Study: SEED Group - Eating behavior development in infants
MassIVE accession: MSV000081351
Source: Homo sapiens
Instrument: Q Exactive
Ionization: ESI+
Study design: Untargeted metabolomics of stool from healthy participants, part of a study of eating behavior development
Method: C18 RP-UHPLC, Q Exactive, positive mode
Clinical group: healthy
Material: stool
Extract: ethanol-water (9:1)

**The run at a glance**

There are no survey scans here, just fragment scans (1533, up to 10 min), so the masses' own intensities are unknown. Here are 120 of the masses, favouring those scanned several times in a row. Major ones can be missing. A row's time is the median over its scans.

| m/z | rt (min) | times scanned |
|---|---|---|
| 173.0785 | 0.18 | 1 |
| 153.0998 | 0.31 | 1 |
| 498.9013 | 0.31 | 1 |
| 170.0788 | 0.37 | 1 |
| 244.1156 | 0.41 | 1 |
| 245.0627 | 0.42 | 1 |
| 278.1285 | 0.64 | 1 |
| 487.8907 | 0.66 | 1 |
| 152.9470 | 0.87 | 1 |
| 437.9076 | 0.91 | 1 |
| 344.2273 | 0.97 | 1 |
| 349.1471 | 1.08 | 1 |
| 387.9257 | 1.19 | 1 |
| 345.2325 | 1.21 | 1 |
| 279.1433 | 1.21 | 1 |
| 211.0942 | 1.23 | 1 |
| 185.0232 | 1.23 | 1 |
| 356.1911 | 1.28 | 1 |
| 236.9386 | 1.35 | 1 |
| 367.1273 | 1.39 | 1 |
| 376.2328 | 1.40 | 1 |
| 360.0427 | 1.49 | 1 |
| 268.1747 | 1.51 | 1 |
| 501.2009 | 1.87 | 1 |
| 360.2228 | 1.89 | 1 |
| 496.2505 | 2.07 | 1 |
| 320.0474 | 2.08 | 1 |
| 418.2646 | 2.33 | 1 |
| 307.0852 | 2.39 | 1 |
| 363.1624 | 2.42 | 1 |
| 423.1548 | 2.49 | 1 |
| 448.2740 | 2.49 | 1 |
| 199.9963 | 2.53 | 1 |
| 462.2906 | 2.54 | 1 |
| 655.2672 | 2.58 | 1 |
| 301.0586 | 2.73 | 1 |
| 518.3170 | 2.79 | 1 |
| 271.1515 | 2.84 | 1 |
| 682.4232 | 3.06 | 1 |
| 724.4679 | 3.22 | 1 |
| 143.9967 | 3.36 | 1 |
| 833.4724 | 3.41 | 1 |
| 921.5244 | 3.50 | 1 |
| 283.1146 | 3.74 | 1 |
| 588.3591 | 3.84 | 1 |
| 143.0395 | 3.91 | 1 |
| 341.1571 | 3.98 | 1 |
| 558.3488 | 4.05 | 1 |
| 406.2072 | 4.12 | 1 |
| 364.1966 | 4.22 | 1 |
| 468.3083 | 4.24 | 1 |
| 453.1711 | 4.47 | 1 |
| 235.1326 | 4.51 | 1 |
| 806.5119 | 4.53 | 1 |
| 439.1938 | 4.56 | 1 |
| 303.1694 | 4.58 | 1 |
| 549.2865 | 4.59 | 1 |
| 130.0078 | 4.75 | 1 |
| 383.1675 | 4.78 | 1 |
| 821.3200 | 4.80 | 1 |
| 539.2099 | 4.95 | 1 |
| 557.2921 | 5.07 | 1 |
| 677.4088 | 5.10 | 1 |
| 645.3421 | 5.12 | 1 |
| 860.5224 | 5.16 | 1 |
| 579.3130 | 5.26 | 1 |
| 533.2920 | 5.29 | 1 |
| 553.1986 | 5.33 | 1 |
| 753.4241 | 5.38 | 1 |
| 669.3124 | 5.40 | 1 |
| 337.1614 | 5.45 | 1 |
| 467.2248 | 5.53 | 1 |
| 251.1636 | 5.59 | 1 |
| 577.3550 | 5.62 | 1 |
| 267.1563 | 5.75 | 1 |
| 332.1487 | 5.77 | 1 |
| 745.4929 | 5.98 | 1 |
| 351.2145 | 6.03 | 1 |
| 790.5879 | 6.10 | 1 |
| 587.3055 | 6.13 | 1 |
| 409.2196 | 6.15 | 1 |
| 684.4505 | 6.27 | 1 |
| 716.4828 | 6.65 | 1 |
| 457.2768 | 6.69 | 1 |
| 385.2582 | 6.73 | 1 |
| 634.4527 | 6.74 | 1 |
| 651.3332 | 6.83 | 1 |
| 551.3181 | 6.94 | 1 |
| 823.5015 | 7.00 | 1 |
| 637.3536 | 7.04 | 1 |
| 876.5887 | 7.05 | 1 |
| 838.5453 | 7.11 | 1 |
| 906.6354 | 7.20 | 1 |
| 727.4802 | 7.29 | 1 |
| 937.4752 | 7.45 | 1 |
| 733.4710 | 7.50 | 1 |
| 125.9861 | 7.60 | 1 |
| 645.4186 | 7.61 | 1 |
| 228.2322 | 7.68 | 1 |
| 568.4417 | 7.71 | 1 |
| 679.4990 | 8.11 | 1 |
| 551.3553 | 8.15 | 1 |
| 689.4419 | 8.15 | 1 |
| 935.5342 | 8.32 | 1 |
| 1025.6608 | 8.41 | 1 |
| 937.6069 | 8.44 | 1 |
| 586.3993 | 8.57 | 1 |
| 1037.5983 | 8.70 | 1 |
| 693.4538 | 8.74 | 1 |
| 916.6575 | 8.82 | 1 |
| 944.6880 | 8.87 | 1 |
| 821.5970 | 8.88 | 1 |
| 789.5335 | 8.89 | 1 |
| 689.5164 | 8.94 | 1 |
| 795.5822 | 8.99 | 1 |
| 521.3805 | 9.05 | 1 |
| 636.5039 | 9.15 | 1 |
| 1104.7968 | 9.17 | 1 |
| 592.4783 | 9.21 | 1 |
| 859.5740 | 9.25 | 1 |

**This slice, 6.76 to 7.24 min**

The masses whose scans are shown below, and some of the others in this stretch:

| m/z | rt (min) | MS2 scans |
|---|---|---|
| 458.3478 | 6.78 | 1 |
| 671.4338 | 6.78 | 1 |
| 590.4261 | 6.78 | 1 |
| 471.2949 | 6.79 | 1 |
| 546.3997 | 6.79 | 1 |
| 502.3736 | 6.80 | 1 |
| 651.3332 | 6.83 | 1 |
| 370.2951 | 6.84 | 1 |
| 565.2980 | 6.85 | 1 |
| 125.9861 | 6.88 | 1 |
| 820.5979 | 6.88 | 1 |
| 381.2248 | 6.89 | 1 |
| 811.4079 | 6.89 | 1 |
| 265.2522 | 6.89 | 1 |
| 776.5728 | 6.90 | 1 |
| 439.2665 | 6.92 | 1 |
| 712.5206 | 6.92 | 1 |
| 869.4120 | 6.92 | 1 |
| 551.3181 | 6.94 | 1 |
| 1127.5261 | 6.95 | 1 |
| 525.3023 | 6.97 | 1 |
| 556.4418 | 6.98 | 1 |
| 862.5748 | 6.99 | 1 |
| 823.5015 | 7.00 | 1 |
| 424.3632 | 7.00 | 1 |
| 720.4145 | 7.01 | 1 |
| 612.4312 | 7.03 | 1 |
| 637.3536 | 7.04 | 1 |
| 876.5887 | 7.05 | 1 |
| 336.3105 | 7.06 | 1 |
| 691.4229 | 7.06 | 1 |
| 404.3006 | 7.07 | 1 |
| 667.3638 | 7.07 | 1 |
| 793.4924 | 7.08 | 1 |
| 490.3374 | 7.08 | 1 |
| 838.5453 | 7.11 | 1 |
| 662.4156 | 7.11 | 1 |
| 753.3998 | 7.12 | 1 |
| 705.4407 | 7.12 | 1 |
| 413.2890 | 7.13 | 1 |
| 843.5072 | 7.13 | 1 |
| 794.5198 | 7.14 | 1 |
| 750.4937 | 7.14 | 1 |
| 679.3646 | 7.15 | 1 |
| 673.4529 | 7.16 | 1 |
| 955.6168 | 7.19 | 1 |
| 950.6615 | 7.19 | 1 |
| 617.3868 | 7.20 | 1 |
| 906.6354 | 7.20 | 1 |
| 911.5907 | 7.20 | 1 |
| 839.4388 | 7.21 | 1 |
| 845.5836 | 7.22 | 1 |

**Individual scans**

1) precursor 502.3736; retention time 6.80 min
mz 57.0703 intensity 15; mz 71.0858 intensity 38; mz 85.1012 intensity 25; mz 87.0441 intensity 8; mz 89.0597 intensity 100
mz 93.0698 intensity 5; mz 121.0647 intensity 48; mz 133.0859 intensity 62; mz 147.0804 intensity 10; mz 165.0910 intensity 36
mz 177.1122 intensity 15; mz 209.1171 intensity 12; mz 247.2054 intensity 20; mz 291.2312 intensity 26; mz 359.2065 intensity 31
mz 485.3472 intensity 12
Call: Ion formula C27H52NO7+; adduct and structure open.
Peak formulas, by exact mass: 57.0703 C4H9+ | 71.0858 C5H11+ | 85.1012 C6H13+ | 87.0441 C4H7O2+ | 93.0698 C7H9+ | 121.0647 C8H9O+ | 147.0804 C10H11O+ | 165.0910 C10H13O2+ | 209.1171 C12H17O3+ | 247.2054 C17H27O+ | 359.2065 C18H31O7+ | 485.3472 C27H49O7+ loss of NH3

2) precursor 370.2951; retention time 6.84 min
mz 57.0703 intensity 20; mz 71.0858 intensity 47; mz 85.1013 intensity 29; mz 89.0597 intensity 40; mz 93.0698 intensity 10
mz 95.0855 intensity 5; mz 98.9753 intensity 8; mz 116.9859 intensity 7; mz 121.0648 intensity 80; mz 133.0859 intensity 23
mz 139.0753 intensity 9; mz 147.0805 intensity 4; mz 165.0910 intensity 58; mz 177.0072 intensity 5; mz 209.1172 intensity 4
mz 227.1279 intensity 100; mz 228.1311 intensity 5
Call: C21H40NO4+; most likely C21H36O4 as [M+NH4]+. No structure assigned.
Ranked candidates for C21H36O4 [M+NH4]+: CCCCCCC(C)(C)c1ccc(OCCOCCOCCO)cc1, p=0.29 | not listed, p=0.71
Peak formulas, by exact mass: 57.0703 C4H9+ | 71.0858 C5H11+ | 85.1013 C6H13+ | 93.0698 C7H9+ | 95.0855 C7H11+ | 121.0648 C8H9O+ | 139.0753 C8H11O2+ | 147.0805 C10H11O+ | 165.0910 C10H13O2+ | 227.1279 C12H19O4+

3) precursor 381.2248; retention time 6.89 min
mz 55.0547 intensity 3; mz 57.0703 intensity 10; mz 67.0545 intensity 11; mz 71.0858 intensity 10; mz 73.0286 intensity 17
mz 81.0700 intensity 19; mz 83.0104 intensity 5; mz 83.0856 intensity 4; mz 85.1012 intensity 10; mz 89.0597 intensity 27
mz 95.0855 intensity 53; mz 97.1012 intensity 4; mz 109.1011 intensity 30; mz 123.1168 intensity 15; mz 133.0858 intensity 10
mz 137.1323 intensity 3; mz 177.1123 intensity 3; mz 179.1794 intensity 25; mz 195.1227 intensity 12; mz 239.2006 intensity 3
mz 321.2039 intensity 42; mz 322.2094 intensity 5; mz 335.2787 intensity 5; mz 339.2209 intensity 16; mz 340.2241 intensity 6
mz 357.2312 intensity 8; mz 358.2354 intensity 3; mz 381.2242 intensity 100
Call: C19H34NaO6+; most likely C19H34O6 as [M+Na]+. No structure assigned.
Ranked candidates for C19H34O6 [M+Na]+: CCCCCCCCCCC(OC(C)=O)C(COC(C)=O)OC(C)=O (in silico), p=0.10 | (8,10-diacetyloxy-5,7,9-trimethyldecyl) acetate, CC(=O)OCCCCC(C)CC(C)C(OC(C)=O)C(C)COC(C)=O, p=0.07 | 2,2-bis(acetyloxymethyl)undecyl acetate, CCCCCCCCCC(COC(C)=O)(COC(C)=O)COC(C)=O, p=0.03 | not listed, p=0.80
Peak formulas, by exact mass: 55.0547 C4H7+ | 57.0703 C4H9+ | 67.0545 C5H7+ | 71.0858 C5H11+ | 73.0286 C3H5O2+ | 81.0700 C6H9+ | 83.0104 C2H4NaO2+ | 83.0856 C6H11+ | 85.1012 C6H13+ | 89.0597 C4H9O2+ | 95.0855 C7H11+ | 97.1012 C7H13+ | 109.1011 C8H13+ | 123.1168 C9H15+ | 137.1323 C10H17+ | 177.1123 C8H17O4+ | 179.1794 C13H23+ | 195.1227 C8H19O5+ | 239.2006 C15H27O2+ | 321.2039 C17H30NaO4+ loss of C2H4O2 | 381.2242 C19H34NaO6+ (precursor)

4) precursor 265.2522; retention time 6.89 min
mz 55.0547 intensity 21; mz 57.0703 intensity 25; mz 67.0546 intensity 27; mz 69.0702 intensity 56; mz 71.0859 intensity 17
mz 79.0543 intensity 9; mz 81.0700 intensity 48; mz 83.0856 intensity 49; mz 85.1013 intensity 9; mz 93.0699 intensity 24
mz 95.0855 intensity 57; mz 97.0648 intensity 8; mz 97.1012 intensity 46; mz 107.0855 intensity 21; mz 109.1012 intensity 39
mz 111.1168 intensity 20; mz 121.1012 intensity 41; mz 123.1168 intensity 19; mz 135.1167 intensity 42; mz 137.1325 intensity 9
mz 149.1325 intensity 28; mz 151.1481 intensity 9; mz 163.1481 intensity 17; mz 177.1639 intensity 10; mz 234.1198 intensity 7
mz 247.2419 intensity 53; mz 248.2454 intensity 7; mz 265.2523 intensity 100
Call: Ion formula C18H33O+; adduct and structure open.
Peak formulas, by exact mass: 55.0547 C4H7+ | 57.0703 C4H9+ | 67.0546 C5H7+ | 69.0702 C5H9+ | 71.0859 C5H11+ | 79.0543 C6H7+ | 81.0700 C6H9+ | 83.0856 C6H11+ | 85.1013 C6H13+ | 93.0699 C7H9+ | 95.0855 C7H11+ | 97.0648 C6H9O+ | 97.1012 C7H13+ | 107.0855 C8H11+ | 109.1012 C8H13+ | 111.1168 C8H15+ | 121.1012 C9H13+ | 123.1168 C9H15+ | 135.1167 C10H15+ | 137.1325 C10H17+ | 149.1325 C11H17+ | 151.1481 C11H19+ | 163.1481 C12H19+ | 177.1639 C13H21+ loss of C5H12O | 247.2419 C18H31+ loss of H2O | 265.2523 C18H33O+ (precursor)

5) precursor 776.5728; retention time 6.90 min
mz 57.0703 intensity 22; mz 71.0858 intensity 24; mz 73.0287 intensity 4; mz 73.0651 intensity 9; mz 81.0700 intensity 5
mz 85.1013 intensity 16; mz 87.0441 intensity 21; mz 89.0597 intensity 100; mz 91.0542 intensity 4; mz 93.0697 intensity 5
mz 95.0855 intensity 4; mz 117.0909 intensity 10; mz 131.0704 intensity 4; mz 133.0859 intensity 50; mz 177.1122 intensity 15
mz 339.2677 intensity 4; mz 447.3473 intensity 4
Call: C38H82NO14+; most likely C38H78O14 as [M+NH4]+. No structure assigned.
Ranked candidates for C38H78O14 [M+NH4]+: CCCCCCCCCCCCOCCOCCOCCOCCOCCOCCOCCOCCOCCOCCOCCOCCOCCO, p=0.47 | not listed, p=0.53
Peak formulas, by exact mass: 57.0703 C4H9+ | 71.0858 C5H11+ | 73.0287 C3H5O2+ | 73.0651 C4H9O+ | 81.0700 C6H9+ | 85.1013 C6H13+ | 87.0441 C4H7O2+ | 89.0597 C4H9O2+ | 91.0542 C7H7+ | 93.0697 C7H9+ | 95.0855 C7H11+ | 117.0909 C6H13O2+ | 131.0704 C6H11O3+ | 177.1122 C8H17O4+ | 339.2677 C24H35O+

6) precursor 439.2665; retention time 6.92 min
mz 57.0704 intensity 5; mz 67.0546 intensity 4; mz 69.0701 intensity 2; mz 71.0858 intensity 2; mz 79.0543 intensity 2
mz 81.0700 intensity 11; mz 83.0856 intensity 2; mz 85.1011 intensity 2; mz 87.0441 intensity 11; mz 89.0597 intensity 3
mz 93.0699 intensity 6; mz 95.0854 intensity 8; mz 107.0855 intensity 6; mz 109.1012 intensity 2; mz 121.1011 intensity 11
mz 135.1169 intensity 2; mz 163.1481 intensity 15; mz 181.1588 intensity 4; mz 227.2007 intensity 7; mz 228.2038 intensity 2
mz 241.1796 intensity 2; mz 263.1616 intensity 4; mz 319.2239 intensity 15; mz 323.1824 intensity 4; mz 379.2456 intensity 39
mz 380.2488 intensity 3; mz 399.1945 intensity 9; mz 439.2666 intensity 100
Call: C22H40NaO7+; most likely C22H40O7 as [M+Na]+. No structure assigned.
Peak formulas, by exact mass: 57.0704 C4H9+ | 67.0546 C5H7+ | 69.0701 C5H9+ | 71.0858 C5H11+ | 79.0543 C6H7+ | 81.0700 C6H9+ | 83.0856 C6H11+ | 85.1011 C6H13+ | 87.0441 C4H7O2+ | 89.0597 C4H9O2+ | 93.0699 C7H9+ | 95.0854 C7H11+ | 107.0855 C8H11+ | 109.1012 C8H13+ | 121.1011 C9H13+ | 135.1169 C10H15+ | 163.1481 C12H19+ | 181.1588 C12H21O+ | 227.2007 C14H27O2+ | 241.1796 C14H25O3+ | 263.1616 C14H24NaO3+ | 319.2239 C18H32NaO3+ | 323.1824 C16H28NaO5+ | 379.2456 C20H36NaO5+ loss of C2H4O2 | 439.2666 C22H40NaO7+ (precursor)

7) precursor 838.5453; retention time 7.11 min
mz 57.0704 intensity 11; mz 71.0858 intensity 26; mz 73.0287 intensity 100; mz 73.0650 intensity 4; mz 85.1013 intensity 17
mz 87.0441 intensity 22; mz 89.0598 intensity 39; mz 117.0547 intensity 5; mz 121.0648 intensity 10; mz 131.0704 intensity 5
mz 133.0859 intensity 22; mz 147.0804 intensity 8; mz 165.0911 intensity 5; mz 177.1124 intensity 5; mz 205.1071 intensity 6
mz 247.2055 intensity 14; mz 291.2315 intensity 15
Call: By mass alone: 131.0704 C6H11O3+, 121.0648 C8H9O+, 89.0598 C4H9O2+, 87.0441 C4H7O2+, 85.1013 C6H13+, 73.0287 C3H5O2+, 71.0858 C5H11+, 57.0704 C4H9+. Commonly read as 89.0598 (polyethylene glycol unit), though other structures fit. Formula: undetermined. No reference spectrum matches.

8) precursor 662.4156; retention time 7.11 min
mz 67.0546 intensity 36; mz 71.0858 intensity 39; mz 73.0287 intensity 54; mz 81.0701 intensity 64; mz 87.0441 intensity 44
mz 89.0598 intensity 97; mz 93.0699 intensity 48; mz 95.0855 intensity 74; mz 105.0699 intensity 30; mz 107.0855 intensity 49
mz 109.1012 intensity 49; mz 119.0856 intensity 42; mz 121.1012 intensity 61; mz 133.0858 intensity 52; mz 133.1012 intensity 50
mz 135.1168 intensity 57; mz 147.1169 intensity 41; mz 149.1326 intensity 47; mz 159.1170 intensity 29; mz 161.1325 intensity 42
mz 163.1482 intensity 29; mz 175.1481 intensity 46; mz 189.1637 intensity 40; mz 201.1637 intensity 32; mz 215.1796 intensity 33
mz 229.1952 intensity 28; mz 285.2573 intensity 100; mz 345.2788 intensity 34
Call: By mass alone: 163.1482 C12H19+, 161.1325 C12H17+, 159.1170 C12H15+, 149.1326 C11H17+, 147.1169 C11H15+, 135.1168 C10H15+, 121.1012 C9H13+, 119.0856 C9H11+, 109.1012 C8H13+, 107.0855 C8H11+, 105.0699 C8H9+, 95.0855 C7H11+, 93.0699 C7H9+, 89.0598 C4H9O2+, 87.0441 C4H7O2+, 81.0701 C6H9+, 73.0287 C3H5O2+, 71.0858 C5H11+, 67.0546 C5H7+. Commonly read as 89.0598 (polyethylene glycol unit), though other structures fit. Formula: undetermined. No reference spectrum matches.

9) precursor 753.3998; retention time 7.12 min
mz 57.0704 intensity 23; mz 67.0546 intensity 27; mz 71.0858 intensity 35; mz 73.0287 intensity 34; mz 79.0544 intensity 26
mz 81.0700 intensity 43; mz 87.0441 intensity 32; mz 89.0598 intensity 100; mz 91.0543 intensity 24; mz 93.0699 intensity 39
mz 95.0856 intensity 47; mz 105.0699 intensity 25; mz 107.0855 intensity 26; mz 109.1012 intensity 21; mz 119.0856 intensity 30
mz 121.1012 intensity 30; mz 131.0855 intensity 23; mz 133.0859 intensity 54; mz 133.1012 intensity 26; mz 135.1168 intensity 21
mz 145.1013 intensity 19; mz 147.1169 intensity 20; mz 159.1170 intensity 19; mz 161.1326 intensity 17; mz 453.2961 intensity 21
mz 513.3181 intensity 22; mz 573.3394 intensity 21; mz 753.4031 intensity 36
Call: By mass alone: 161.1326 C12H17+, 159.1170 C12H15+, 147.1169 C11H15+, 145.1013 C11H13+, 135.1168 C10H15+, 131.0855 C10H11+, 121.1012 C9H13+, 119.0856 C9H11+, 109.1012 C8H13+, 107.0855 C8H11+, 105.0699 C8H9+, 95.0856 C7H11+, 93.0699 C7H9+, 91.0543 C7H7+, 89.0598 C4H9O2+, 87.0441 C4H7O2+, 81.0700 C6H9+, 79.0544 C6H7+, 73.0287 C3H5O2+, 71.0858 C5H11+, 67.0546 C5H7+, 57.0704 C4H9+. Commonly read as 91.0543 (benzyl or tropylium), 89.0598 (polyethylene glycol unit), though other structures fit. Formula: undetermined. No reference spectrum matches.

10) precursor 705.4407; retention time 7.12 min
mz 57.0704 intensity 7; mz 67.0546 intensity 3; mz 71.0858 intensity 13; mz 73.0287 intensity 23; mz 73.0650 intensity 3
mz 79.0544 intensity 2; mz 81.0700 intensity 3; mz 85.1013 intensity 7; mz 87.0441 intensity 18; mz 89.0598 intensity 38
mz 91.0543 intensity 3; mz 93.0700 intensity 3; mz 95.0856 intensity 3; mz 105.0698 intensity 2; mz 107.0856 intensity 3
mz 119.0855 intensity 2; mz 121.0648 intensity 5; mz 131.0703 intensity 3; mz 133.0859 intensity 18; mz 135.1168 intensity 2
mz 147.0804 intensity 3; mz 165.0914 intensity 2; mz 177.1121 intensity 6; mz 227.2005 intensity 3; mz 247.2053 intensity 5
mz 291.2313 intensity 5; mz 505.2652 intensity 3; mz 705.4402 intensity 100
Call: Ion formula probably C34H66NaO13+. This scan alone may not settle the call.
Ranked candidates for C34H66O13 [M+Na]+: CCCCCCCCCCCCCC(=O)OCCOCCOCCOCCOCCOCCOCCOCCOCCOCC(=O)O (in silico), p=0.07 | CCCCCCCCCCCC(=O)OCCOCCOCCOCCOCCOCCOCCOCCOCCOCCOC(C)=O, p=0.03 | not listed, p=0.90
Peak formulas, by exact mass: 57.0704 C4H9+ | 67.0546 C5H7+ | 71.0858 C5H11+ | 73.0287 C3H5O2+ | 73.0650 C4H9O+ | 79.0544 C6H7+ | 81.0700 C6H9+ | 85.1013 C6H13+ | 87.0441 C4H7O2+ | 89.0598 C4H9O2+ | 91.0543 C7H7+ | 93.0700 C7H9+ | 95.0856 C7H11+ | 105.0698 C8H9+ | 107.0856 C8H11+ | 119.0855 C9H11+ | 121.0648 C8H9O+ | 131.0703 C6H11O3+ | 135.1168 C10H15+ | 147.0804 C10H11O+ | 165.0914 C10H13O2+ | 177.1121 C8H17O4+ | 227.2005 C14H27O2+ | 247.2053 C17H27O+ | 291.2313 C19H31O2+ | 705.4402 C34H66NaO13+ (precursor)

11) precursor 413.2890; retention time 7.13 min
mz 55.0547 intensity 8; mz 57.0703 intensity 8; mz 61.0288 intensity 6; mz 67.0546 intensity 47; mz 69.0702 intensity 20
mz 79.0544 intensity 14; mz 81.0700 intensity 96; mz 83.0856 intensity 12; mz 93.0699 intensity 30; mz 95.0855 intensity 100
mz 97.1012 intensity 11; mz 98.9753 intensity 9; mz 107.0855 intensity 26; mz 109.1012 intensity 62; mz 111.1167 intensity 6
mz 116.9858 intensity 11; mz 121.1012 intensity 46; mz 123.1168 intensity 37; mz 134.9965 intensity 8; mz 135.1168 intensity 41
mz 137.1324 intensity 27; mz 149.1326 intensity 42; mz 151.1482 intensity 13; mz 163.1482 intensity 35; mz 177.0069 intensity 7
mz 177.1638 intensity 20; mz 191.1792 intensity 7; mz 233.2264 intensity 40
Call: Ion formula probably C23H41O6+.
Ranked candidates for C23H40O6 [M+H]+: 2,4-diacetyloxyheptadec-16-enyl acetate, C=CCCCCCCCCCCCC(CC(COC(C)=O)OC(C)=O)OC(C)=O, p=0.22 | not listed, p=0.78
Peak formulas, by exact mass: 55.0547 C4H7+ | 57.0703 C4H9+ | 61.0288 C2H5O2+ | 67.0546 C5H7+ | 69.0702 C5H9+ | 79.0544 C6H7+ | 81.0700 C6H9+ | 83.0856 C6H11+ | 93.0699 C7H9+ | 95.0855 C7H11+ | 97.1012 C7H13+ | 107.0855 C8H11+ | 109.1012 C8H13+ | 111.1167 C8H15+ | 121.1012 C9H13+ | 123.1168 C9H15+ | 135.1168 C10H15+ | 137.1324 C10H17+ | 149.1326 C11H17+ | 151.1482 C11H19+ | 163.1482 C12H19+ | 177.1638 C13H21+ | 191.1792 C14H23+ | 233.2264 C17H29+

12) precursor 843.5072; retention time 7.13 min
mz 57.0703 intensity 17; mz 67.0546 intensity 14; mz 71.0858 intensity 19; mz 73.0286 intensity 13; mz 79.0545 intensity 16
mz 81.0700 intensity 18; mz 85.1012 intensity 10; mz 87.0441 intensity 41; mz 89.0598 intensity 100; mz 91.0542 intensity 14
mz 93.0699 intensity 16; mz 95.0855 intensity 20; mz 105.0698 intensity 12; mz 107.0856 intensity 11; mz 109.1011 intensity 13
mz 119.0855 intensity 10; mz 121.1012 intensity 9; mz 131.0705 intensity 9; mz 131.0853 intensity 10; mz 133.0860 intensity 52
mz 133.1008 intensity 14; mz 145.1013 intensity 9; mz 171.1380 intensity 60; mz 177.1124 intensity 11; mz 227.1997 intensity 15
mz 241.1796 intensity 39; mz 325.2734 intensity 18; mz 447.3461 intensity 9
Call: C42H76NaO15+; most likely C42H76O15 as [M+Na]+. No structure assigned. Another ion of the same compound would help confirm this.
Peak formulas, by exact mass: 57.0703 C4H9+ | 67.0546 C5H7+ | 71.0858 C5H11+ | 73.0286 C3H5O2+ | 79.0545 C6H7+ | 81.0700 C6H9+ | 85.1012 C6H13+ | 87.0441 C4H7O2+ | 89.0598 C4H9O2+ | 91.0542 C7H7+ | 93.0699 C7H9+ | 95.0855 C7H11+ | 105.0698 C8H9+ | 107.0856 C8H11+ | 109.1011 C8H13+ | 119.0855 C9H11+ | 121.1012 C9H13+ | 131.0705 C6H11O3+ | 131.0853 C10H11+ | 145.1013 C11H13+ | 171.1380 C10H19O2+ | 177.1124 C8H17O4+ | 227.1997 C14H27O2+ | 241.1796 C14H25O3+ | 325.2734 C20H37O3+

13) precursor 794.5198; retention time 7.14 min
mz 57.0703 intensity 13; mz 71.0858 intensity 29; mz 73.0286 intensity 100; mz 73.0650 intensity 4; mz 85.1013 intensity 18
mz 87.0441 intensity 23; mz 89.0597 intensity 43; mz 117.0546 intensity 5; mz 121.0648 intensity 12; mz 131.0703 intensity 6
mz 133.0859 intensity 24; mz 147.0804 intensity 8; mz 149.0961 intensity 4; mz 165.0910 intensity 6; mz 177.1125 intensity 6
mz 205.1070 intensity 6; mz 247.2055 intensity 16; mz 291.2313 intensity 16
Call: By mass alone: 131.0703 C6H11O3+, 121.0648 C8H9O+, 89.0597 C4H9O2+, 87.0441 C4H7O2+, 85.1013 C6H13+, 73.0286 C3H5O2+, 71.0858 C5H11+, 57.0703 C4H9+. Commonly read as 89.0597 (polyethylene glycol unit), though other structures fit. Formula: undetermined. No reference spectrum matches.

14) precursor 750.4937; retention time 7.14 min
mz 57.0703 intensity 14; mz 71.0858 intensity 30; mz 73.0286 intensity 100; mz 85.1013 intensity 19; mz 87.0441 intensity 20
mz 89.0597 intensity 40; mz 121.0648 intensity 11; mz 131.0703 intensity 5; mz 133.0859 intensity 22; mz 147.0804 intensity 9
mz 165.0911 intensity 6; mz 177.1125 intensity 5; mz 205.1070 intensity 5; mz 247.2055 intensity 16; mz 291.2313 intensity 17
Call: By mass alone: 131.0703 C6H11O3+, 121.0648 C8H9O+, 89.0597 C4H9O2+, 87.0441 C4H7O2+, 85.1013 C6H13+, 73.0286 C3H5O2+, 71.0858 C5H11+, 57.0703 C4H9+. Commonly read as 89.0597 (polyethylene glycol unit), though other structures fit. Formula: undetermined. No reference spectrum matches.

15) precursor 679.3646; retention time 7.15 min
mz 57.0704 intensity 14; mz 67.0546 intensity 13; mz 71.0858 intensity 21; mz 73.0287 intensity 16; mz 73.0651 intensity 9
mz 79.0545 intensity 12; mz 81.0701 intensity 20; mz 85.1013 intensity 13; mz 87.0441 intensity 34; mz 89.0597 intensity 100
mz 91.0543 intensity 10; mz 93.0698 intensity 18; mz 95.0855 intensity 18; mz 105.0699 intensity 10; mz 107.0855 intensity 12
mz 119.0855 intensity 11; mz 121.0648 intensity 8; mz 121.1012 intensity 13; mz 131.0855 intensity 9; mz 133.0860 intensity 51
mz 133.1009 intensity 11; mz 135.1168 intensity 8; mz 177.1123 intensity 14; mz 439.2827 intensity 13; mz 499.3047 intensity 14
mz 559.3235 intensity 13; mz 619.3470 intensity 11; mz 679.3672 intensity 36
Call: By mass alone: 135.1168 C10H15+, 131.0855 C10H11+, 121.1012 C9H13+, 121.0648 C8H9O+, 119.0855 C9H11+, 107.0855 C8H11+, 105.0699 C8H9+, 95.0855 C7H11+, 93.0698 C7H9+, 91.0543 C7H7+, 89.0597 C4H9O2+, 87.0441 C4H7O2+, 85.1013 C6H13+, 81.0701 C6H9+, 79.0545 C6H7+, 73.0651 C4H9O+, 73.0287 C3H5O2+, 71.0858 C5H11+, 67.0546 C5H7+, 57.0704 C4H9+. Commonly read as 89.0597 (polyethylene glycol unit), though other structures fit. Tentative formulas, best first: C31H55N2O14+, score 0.23. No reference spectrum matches.

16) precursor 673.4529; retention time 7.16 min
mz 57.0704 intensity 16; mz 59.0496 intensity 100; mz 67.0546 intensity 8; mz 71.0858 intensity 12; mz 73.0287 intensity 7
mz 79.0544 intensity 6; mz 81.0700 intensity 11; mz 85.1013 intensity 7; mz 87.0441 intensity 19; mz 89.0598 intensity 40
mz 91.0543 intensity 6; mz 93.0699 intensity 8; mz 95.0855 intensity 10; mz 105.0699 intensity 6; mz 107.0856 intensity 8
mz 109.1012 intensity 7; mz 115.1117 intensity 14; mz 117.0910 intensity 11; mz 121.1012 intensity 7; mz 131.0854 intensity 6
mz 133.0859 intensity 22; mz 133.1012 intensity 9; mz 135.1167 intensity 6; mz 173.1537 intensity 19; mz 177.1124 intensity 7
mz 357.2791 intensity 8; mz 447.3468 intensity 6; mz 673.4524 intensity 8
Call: Tentative formulas, best first: C36H65O11+, score 0.54. The first would be C36H64O11 as [M+H]+. If C36H65O11+: fragment formulas: 447.3468 C28H47O4+, 357.2791 C24H37O2+, 177.1124 C8H17O4+, 173.1537 C10H21O2+, 135.1167 C10H15+, 131.0854 C10H11+, 121.1012 C9H13+, 117.0910 C6H13O2+, 115.1117 C7H15O+, 109.1012 C8H13+, 107.0856 C8H11+, 105.0699 C8H9+, 95.0855 C7H11+, 93.0699 C7H9+, 91.0543 C7H7+, 89.0598 C4H9O2+, 87.0441 C4H7O2+, 85.1013 C6H13+, 81.0700 C6H9+, 79.0544 C6H7+, 73.0287 C3H5O2+, 71.0858 C5H11+, 67.0546 C5H7+, 59.0496 C3H7O+, 57.0704 C4H9+. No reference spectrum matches.

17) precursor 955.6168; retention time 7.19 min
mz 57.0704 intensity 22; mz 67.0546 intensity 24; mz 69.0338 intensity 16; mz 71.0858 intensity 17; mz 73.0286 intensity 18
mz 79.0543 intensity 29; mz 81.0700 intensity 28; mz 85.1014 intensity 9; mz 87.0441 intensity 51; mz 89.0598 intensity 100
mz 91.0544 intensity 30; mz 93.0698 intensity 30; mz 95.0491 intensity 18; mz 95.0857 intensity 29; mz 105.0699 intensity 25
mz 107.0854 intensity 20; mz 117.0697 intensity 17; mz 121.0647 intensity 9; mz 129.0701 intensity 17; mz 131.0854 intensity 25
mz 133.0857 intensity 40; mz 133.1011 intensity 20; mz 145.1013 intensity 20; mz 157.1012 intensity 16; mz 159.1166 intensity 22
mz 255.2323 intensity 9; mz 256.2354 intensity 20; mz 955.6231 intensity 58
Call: [M+Na]+ of C46H92O18; a weak lead is CCCCCCCCCCCCCC(=O)OCCOCCOCCOCCOCCOCCOCCOCCOCCOCCOCCOCCOCCOCCOCCOCCO or something close to it. Another ion of the same compound would help confirm this.
Peak formulas, by exact mass: 57.0704 C4H9+ | 67.0546 C5H7+ | 69.0338 C4H5O+ | 71.0858 C5H11+ | 73.0286 C3H5O2+ | 79.0543 C6H7+ | 81.0700 C6H9+ | 85.1014 C6H13+ | 87.0441 C4H7O2+ | 89.0598 C4H9O2+ | 91.0544 C7H7+ | 93.0698 C7H9+ | 95.0491 C6H7O+ | 95.0857 C7H11+ | 105.0699 C8H9+ | 107.0854 C8H11+ | 117.0697 C9H9+ | 121.0647 C8H9O+ | 129.0701 C10H9+ | 131.0854 C10H11+ | 145.1013 C11H13+ | 157.1012 C12H13+ | 159.1166 C12H15+ | 255.2323 C16H31O2+ | 955.6231 C46H92NaO18+ (precursor)

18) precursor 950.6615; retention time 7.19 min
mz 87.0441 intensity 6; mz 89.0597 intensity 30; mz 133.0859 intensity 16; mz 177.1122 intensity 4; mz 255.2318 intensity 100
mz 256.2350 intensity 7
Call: Elutes with scan 17, and together they fit one molecule, C46H92O18, as [M+Na]+ there and [M+NH4]+ here. [M+NH4]+ of C46H92O18; probably CCCCCCCCCCCCCC(=O)OCCOCCOCCOCCOCCOCCOCCOCCOCCOCCOCCOCCOCCOCCOCCOCCO or a near isomer.
Peak formulas, by exact mass: 87.0441 C4H7O2+ | 89.0597 C4H9O2+ | 177.1122 C8H17O4+ | 255.2318 C16H31O2+

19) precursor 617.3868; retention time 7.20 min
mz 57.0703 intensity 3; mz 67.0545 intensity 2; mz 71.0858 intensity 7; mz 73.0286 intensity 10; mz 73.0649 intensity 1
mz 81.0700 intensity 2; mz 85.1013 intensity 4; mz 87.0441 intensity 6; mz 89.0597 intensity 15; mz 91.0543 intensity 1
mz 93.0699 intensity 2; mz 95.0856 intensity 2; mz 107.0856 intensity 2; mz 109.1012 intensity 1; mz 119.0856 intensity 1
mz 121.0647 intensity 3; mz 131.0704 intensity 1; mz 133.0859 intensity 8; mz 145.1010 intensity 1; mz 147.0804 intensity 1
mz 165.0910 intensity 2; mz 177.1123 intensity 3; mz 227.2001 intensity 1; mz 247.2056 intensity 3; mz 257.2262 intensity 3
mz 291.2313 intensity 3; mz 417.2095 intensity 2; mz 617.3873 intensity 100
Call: C30H58NaO11+; most likely C30H58O11 as [M+Na]+. No structure assigned.
Ranked candidates for C30H58O11 [M+Na]+: CCCCCCCCCCCC(=O)OCCOCCOCCOCCOCCOCCOCCOCCOC(C)=O, p=0.26 | not listed, p=0.74
Peak formulas, by exact mass: 57.0703 C4H9+ | 67.0545 C5H7+ | 71.0858 C5H11+ | 73.0286 C3H5O2+ | 73.0649 C4H9O+ | 81.0700 C6H9+ | 85.1013 C6H13+ | 87.0441 C4H7O2+ | 89.0597 C4H9O2+ | 91.0543 C7H7+ | 93.0699 C7H9+ | 95.0856 C7H11+ | 107.0856 C8H11+ | 109.1012 C8H13+ | 119.0856 C9H11+ | 121.0647 C8H9O+ | 131.0704 C6H11O3+ | 145.1010 C11H13+ | 147.0804 C10H11O+ | 165.0910 C10H13O2+ | 177.1123 C8H17O4+ | 227.2001 C14H27O2+ | 247.2056 C17H27O+ | 257.2262 C19H29+ | 291.2313 C19H31O2+ | 417.2095 C18H34NaO9+ | 617.3873 C30H58NaO11+ (precursor)

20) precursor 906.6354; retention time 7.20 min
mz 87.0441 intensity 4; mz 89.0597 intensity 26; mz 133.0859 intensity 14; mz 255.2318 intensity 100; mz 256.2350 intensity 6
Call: [M+NH4]+ of C44H88O17; probably CCCCCCCCCCCCCC(=O)OCCOCCOCCOCCOCCOCCOCCOCCOCCOCCOCCOCCOCCOCCOCCO or a near isomer. Likely class: Fatty Acyls.
Peak formulas, by exact mass: 87.0441 C4H7O2+ | 89.0597 C4H9O2+ | 255.2318 C16H31O2+

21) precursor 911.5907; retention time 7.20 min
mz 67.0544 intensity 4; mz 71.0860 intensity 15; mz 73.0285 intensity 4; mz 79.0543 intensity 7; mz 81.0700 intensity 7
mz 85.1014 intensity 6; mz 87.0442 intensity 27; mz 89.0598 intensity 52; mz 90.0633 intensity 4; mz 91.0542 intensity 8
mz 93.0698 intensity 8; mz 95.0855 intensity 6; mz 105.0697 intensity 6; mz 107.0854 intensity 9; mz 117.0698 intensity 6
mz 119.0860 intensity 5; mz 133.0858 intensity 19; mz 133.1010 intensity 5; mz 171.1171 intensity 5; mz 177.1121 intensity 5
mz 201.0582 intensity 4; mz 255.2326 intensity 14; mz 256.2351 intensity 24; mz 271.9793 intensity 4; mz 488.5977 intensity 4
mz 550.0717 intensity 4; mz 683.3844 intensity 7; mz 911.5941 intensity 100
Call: Elutes with scan 20, and the two masses fit one molecule, C44H88O17, as [M+NH4]+ there and [M+Na]+ here. [M+Na]+ of C44H88O17; probably CCCCCCCCCCCCCC(=O)OCCOCCOCCOCCOCCOCCOCCOCCOCCOCCOCCOCCOCCOCCOCCO or a near isomer. Likely class: Fatty Acyls. Another ion of the same compound would help confirm this.
Peak formulas, by exact mass: 67.0544 C5H7+ | 71.0860 C5H11+ | 73.0285 C3H5O2+ | 79.0543 C6H7+ | 81.0700 C6H9+ | 85.1014 C6H13+ | 87.0442 C4H7O2+ | 89.0598 C4H9O2+ | 91.0542 C7H7+ | 93.0698 C7H9+ | 95.0855 C7H11+ | 105.0697 C8H9+ | 107.0854 C8H11+ | 117.0698 C9H9+ | 119.0860 C9H11+ | 171.1171 C13H15+ | 177.1121 C8H17O4+ | 255.2326 C16H31O2+ | 683.3844 C30H60NaO15+ | 911.5941 C44H88NaO17+ (precursor)

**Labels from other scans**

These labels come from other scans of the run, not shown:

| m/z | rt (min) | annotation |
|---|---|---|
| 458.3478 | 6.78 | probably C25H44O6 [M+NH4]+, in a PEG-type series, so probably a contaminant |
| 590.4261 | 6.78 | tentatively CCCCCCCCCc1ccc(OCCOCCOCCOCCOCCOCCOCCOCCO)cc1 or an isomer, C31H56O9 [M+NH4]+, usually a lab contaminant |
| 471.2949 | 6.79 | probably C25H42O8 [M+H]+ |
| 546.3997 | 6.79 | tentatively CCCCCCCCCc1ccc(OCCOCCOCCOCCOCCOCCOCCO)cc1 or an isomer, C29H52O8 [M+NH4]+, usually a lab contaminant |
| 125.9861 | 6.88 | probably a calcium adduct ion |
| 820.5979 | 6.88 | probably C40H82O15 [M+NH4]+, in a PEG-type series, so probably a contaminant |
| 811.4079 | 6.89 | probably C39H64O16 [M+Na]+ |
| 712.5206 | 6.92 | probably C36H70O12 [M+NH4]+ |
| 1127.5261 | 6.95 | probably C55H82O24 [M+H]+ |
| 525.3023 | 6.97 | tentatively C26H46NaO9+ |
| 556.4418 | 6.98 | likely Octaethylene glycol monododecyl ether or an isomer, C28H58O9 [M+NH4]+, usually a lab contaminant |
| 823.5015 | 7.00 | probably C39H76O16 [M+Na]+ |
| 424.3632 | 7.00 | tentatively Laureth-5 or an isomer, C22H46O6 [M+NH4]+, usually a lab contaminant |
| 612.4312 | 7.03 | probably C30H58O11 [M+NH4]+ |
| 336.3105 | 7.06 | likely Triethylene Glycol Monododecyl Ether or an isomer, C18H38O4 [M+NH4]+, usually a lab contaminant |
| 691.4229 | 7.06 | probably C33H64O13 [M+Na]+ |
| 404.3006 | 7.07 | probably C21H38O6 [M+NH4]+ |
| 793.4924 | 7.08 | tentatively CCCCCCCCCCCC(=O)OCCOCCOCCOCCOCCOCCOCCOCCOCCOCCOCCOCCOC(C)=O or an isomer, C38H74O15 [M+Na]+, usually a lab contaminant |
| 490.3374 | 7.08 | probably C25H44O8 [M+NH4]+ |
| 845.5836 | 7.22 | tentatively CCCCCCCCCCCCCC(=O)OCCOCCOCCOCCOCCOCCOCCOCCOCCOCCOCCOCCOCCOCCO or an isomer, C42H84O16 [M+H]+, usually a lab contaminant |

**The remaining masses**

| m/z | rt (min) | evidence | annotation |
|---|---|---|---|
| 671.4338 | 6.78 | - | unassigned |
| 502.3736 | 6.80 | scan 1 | C27H52NO7+, in a PEG-type series, so probably a contaminant |
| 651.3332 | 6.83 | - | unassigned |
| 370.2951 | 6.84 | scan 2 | probably C21H36O4 [M+NH4]+, in a PEG-type series, so probably a contaminant |
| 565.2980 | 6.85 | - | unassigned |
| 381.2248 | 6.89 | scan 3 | probably C19H34O6 [M+Na]+ |
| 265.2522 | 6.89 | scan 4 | C18H33O+ |
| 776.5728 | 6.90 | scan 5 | probably C38H78O14 [M+NH4]+, in a PEG-type series, so probably a contaminant |
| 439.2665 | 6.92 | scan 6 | probably C22H40O7 [M+Na]+ |
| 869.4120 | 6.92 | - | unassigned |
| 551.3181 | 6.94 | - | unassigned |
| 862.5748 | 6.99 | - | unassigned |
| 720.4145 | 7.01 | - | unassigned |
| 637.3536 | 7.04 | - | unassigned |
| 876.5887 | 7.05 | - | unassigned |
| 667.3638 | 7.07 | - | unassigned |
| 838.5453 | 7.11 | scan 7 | unassigned |
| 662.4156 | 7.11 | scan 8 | unassigned |
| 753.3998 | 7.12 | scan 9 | unassigned |
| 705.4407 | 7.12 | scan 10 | tentatively C34H66NaO13+, in a PEG-type series, so probably a contaminant |
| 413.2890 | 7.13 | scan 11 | tentatively C23H41O6+ |
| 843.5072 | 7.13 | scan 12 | probably C42H76O15 [M+Na]+ |
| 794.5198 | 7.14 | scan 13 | unassigned |
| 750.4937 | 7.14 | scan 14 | unassigned |
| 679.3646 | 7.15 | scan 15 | unassigned |
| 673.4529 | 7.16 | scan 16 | unassigned |
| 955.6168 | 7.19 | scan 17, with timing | probably [M+Na]+ of the molecule that gives 950.6615 (C46H92O18), usually a lab contaminant |
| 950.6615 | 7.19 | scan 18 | likely CCCCCCCCCCCCCC(=O)OCCOCCOCCOCCOCCOCCOCCOCCOCCOCCOCCOCCOCCOCCOCCOCCO or an isomer, C46H92O18 [M+NH4]+, usually a lab contaminant |
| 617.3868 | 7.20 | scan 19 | probably C30H58O11 [M+Na]+ |
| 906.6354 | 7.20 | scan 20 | likely CCCCCCCCCCCCCC(=O)OCCOCCOCCOCCOCCOCCOCCOCCOCCOCCOCCOCCOCCOCCOCCO or an isomer, C44H88O17 [M+NH4]+, usually a lab contaminant |
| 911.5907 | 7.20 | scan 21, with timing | probably [M+Na]+ of the molecule that gives 906.6354 (C44H88O17), usually a lab contaminant |
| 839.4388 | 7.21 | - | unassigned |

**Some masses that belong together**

- At 7.19 min, 2 masses probably come from one molecule, likely CCCCCCCCCCCCCC(=O)OCCOCCOCCOCCOCCOCCOCCOCCOCCOCCOCCOCCOCCOCCOCCOCCO or an isomer (C46H92O18), usually a lab contaminant: 950.6615 [M+NH4]+ and 955.6168 [M+Na]+.
- At 7.20 min, 2 masses probably come from one molecule, likely CCCCCCCCCCCCCC(=O)OCCOCCOCCOCCOCCOCCOCCOCCOCCOCCOCCOCCOCCOCCOCCO or an isomer (C44H88O17), usually a lab contaminant: 906.6354 [M+NH4]+ and 911.5907 [M+Na]+.